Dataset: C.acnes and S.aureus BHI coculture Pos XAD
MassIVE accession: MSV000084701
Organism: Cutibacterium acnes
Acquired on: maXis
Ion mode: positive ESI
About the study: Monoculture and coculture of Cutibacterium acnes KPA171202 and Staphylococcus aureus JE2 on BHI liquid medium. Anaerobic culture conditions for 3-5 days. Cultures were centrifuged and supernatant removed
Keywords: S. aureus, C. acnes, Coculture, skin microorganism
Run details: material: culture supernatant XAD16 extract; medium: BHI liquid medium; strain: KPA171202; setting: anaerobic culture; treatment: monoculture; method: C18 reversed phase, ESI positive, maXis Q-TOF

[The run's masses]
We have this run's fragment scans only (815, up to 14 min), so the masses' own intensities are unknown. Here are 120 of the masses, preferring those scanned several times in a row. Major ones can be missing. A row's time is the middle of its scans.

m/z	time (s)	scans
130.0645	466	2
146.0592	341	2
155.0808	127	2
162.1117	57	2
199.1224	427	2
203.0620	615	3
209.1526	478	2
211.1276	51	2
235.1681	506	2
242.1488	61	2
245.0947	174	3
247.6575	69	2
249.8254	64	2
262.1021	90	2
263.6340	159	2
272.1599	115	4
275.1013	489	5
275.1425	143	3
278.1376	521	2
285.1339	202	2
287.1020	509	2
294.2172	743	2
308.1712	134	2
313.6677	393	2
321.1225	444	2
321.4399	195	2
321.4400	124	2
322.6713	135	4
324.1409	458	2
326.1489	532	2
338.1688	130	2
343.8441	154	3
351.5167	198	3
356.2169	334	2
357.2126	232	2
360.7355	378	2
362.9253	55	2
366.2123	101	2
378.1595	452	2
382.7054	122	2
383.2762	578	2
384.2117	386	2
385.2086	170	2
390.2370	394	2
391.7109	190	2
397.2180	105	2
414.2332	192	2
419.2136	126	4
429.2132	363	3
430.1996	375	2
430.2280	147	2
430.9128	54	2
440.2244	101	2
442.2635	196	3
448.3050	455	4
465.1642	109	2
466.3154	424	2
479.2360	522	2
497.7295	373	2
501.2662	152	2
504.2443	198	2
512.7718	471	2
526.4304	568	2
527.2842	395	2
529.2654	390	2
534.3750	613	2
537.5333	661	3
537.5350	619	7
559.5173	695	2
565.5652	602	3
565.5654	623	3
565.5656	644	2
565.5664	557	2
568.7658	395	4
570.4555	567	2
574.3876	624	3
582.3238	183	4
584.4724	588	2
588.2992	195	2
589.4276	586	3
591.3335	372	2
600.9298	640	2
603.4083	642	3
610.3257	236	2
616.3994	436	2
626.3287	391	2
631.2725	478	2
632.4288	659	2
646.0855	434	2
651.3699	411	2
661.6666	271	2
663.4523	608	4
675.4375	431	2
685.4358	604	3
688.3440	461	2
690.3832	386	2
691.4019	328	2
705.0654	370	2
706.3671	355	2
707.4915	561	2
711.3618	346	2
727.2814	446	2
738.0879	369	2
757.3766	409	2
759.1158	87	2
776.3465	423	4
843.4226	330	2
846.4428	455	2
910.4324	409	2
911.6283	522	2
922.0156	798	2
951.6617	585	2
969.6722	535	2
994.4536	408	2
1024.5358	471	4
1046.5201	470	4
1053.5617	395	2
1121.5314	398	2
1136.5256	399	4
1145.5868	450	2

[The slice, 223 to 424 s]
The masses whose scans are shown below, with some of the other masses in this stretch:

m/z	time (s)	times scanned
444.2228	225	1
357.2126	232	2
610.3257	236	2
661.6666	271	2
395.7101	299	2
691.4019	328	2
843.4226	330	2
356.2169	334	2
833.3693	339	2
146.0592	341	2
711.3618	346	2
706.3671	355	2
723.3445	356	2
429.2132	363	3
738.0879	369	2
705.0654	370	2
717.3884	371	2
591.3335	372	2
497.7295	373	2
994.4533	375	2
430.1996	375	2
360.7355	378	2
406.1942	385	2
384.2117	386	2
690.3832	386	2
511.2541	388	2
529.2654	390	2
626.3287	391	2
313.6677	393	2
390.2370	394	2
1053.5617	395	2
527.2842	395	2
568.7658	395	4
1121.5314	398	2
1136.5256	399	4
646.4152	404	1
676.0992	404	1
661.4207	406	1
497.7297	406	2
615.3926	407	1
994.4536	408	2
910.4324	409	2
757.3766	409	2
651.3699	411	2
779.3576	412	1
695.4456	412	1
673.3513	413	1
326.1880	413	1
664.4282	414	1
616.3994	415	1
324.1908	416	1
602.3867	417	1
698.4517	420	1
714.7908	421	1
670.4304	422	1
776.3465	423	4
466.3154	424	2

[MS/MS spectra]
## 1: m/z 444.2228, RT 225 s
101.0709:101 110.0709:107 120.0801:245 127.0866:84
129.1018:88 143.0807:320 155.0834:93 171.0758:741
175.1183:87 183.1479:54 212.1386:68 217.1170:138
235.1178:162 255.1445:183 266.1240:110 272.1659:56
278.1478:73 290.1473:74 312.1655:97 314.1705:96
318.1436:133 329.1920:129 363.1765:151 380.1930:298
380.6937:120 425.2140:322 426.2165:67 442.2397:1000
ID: Small ions: 171.0758 C7H11N2O3+, 143.0807 C6H11N2O2+, 129.1018 C6H13N2O+, 120.0801 C8H10N+, 101.0709 C4H9N2O+. No confident formula. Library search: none.

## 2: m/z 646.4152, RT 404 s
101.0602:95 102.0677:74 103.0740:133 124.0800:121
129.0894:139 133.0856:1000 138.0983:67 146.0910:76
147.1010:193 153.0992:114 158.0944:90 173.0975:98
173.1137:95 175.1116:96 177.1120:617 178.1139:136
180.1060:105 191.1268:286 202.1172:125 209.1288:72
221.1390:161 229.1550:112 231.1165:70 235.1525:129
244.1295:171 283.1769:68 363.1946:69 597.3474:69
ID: Small ions: 147.1010 C7H15O3+, 146.0910 C5H12N3O2+, 133.0856 C6H13O3+. No confident formula. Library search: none.

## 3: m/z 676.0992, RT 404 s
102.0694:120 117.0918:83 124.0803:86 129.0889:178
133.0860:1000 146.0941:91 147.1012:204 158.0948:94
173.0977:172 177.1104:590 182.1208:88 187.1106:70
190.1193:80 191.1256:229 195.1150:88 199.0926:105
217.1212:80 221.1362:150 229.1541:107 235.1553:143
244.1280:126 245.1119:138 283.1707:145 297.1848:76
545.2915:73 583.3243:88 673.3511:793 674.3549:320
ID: Small ions: 147.1012 C7H15O3+, 133.0860 C6H13O3+. No confident formula. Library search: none.

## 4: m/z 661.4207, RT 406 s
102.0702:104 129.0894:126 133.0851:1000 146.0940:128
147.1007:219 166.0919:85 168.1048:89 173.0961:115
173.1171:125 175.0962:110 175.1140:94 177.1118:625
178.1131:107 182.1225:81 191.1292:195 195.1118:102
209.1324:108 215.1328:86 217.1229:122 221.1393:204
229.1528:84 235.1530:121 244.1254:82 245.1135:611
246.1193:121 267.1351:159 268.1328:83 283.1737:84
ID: Small ions: 173.1171 C9H17O3+. No confident formula. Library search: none.

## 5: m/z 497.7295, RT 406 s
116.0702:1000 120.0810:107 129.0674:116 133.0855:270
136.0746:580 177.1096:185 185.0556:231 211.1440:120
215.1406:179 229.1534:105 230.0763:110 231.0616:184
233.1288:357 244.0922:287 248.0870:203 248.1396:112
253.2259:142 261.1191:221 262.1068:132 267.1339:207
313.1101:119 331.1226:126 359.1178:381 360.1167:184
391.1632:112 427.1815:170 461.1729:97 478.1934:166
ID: Small ions: 133.0855 C6H13O3+, 120.0810 C8H10N+, 116.0702 C5H10NO2+. No confident formula. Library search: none.

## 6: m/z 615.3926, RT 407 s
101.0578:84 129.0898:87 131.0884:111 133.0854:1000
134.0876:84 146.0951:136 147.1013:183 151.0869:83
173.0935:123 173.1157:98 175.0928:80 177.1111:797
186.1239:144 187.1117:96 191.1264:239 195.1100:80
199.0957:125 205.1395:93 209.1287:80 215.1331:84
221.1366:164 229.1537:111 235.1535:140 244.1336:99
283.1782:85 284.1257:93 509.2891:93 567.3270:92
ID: Ion formula probably C29H59O13+.

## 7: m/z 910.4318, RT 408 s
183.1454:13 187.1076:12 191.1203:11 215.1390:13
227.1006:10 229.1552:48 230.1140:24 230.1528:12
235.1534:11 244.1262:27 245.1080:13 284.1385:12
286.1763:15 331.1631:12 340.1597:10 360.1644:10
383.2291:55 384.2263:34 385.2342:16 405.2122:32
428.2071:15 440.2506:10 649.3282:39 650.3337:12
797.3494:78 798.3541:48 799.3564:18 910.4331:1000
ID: No confident formula. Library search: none.

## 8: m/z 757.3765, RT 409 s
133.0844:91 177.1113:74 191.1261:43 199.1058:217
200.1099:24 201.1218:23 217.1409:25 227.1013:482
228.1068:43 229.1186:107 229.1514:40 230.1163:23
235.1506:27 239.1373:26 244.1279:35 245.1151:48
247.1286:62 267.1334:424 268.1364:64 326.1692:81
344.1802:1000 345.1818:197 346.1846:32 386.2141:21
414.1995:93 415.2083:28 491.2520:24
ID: Ion formula probably C37H53N6O11+.

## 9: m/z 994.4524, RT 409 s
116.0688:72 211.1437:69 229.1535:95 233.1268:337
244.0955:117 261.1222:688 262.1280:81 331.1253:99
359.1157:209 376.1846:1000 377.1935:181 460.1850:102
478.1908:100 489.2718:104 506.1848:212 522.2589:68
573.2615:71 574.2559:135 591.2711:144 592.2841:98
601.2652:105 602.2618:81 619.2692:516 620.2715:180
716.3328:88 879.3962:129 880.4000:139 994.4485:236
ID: Ion formula probably C47H64N9O15+.

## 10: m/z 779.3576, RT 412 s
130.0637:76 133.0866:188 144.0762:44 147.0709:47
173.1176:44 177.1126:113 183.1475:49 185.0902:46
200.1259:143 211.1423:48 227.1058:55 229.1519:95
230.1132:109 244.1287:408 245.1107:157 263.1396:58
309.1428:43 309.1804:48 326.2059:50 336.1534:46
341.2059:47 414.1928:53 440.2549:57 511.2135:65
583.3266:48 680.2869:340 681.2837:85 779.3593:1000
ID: Ion formula probably C37H52N6NaO11+. This ion alone may not settle the call.

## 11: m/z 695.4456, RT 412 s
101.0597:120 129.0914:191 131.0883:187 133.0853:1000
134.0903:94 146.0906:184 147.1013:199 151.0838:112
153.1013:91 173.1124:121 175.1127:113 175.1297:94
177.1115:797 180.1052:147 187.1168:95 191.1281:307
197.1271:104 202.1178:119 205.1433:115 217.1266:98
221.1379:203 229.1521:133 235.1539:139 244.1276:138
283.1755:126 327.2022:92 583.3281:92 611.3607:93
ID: Small ions: 147.1013 C7H15O3+, 133.0853 C6H13O3+, 101.0597 C5H9O2+. No confident formula. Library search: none.

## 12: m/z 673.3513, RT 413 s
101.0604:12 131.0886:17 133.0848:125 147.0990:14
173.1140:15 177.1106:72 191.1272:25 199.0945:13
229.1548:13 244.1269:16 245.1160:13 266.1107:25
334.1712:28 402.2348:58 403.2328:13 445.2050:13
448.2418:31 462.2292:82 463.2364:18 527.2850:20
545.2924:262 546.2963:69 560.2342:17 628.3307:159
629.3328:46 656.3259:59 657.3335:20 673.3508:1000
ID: Losses from the precursor: NH3 to 656.3259, CH3NO to 628.3307. C31H50N6NaO9+; most likely C31H50N6O9 as [M+Na]+. No structure assigned.

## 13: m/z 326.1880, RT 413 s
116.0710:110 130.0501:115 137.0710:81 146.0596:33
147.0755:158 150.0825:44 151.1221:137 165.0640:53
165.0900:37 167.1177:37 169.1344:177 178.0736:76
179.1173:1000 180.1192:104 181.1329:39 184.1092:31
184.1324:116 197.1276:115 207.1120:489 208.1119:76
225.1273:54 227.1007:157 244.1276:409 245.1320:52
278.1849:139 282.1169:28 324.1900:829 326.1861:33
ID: Losses from the precursor: CH4S to 278.1849. Small ions: 151.1221 C9H15N2+. No confident formula. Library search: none.

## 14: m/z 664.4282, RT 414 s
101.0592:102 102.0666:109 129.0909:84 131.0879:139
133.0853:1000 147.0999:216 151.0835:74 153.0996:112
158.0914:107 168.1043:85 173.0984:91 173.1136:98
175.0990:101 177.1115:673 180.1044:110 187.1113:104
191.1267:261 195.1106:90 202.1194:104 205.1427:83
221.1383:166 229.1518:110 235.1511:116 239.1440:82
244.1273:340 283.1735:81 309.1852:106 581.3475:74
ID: Small ions: 158.0914 C6H12N3O2+, 133.0853 C6H13O3+, 129.0909 C7H13O2+, 101.0592 C5H9O2+. No confident formula. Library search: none.

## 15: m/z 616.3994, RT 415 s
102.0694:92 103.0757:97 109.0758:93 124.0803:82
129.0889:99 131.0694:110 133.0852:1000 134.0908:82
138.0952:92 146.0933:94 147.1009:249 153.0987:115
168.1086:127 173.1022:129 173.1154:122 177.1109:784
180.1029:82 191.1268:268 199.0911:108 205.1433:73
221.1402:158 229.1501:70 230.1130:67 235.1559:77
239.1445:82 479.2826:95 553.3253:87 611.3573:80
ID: Small ions: 173.1022 C6H13N4O2+, 109.0758 C6H9N2+, 103.0757 C5H11O2+. No confident formula. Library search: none.

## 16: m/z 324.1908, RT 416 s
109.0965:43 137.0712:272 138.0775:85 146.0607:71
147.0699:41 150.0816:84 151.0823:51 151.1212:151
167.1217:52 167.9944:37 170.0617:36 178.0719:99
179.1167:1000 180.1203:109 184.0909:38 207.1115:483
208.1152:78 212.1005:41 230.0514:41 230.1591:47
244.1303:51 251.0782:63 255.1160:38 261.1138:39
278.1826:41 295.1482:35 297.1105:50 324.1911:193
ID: C16H26N3O4+; most likely C16H25N3O4 as [M+H]+. No structure assigned. Likely class: Carboxylic acids and derivatives. This scan alone may not settle the call.

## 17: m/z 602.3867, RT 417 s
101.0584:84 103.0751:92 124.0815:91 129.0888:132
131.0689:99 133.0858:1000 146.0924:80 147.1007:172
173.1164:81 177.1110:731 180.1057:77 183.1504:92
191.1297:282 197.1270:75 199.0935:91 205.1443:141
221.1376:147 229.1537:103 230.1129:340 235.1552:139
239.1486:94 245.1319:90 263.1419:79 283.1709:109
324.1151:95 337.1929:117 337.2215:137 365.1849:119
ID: Small ions: 133.0858 C6H13O3+, 103.0751 C5H11O2+. No confident formula. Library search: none.

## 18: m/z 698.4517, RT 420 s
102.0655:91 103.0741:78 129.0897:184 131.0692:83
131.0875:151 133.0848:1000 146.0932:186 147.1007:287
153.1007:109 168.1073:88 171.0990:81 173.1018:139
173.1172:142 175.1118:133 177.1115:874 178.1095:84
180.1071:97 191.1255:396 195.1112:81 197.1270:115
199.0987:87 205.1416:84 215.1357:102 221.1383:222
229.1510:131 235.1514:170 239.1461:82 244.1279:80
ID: Small ions: 173.1172 C9H17O3+, 173.1018 C6H13N4O2+, 102.0655 C3H8N3O+. No confident formula. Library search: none.

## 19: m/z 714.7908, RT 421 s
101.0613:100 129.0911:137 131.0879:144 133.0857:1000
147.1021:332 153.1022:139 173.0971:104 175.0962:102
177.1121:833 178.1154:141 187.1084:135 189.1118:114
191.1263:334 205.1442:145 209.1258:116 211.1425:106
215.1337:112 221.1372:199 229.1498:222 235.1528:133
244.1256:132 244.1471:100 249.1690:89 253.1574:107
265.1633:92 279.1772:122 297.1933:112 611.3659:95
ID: Small ions: 153.1022 C8H13N2O+, 133.0857 C6H13O3+, 129.0911 C7H13O2+. No confident formula. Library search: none.

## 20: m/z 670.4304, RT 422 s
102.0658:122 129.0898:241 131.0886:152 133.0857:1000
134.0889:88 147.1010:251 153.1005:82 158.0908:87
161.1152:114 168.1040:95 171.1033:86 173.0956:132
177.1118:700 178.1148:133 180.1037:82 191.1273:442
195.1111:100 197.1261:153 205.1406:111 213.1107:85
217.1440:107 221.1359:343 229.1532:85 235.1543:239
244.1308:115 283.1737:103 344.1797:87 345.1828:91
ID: Small ions: 147.1010 C7H15O3+, 133.0857 C6H13O3+, 102.0658 C3H8N3O+. No confident formula. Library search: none.

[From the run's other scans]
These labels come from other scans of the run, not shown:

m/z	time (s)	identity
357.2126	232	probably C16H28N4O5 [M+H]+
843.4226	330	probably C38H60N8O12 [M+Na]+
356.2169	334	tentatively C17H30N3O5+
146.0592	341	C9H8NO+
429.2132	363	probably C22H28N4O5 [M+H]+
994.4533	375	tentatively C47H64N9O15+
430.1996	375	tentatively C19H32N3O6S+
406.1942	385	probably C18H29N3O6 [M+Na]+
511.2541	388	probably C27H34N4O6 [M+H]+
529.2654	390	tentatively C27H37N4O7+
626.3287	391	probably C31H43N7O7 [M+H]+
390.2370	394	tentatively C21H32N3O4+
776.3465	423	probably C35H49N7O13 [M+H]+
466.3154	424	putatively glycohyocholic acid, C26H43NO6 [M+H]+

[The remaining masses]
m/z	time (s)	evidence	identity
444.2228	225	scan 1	unassigned
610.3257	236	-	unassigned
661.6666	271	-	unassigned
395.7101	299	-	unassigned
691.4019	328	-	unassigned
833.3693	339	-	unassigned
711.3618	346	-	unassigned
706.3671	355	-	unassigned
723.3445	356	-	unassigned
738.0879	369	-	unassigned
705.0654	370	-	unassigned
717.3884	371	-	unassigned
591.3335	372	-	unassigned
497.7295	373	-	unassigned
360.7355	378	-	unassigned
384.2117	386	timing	probably [M+H]+ of the molecule that gives 406.1942 (C18H29N3O6)
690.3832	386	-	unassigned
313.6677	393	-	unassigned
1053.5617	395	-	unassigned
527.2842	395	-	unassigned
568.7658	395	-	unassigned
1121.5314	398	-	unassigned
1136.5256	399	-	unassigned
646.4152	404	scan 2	unassigned
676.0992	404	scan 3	unassigned
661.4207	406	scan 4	unassigned
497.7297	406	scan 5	unassigned
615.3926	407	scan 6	tentatively C29H59O13+
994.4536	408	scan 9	tentatively C47H64N9O15+
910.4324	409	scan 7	unassigned
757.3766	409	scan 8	tentatively C37H53N6O11+
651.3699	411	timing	probably [M+H]+ of the molecule that gives 673.3513 (C31H50N6O9)
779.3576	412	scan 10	tentatively C37H52N6NaO11+
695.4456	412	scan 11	unassigned
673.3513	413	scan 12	probably C31H50N6O9 [M+Na]+
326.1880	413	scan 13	unassigned
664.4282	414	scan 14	unassigned
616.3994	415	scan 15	unassigned
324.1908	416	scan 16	probably C16H25N3O4 [M+H]+
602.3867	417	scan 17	unassigned
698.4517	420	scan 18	unassigned
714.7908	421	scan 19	unassigned
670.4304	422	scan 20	unassigned

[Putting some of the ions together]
- At 385 s, 2 masses probably come from one molecule, C18H29N3O6: 406.1942 [M+Na]+ and 384.2117 [M+H]+.
- At 413 s, 2 masses probably come from one molecule, C31H50N6O9: 673.3513 [M+Na]+ and 651.3699 [M+H]+.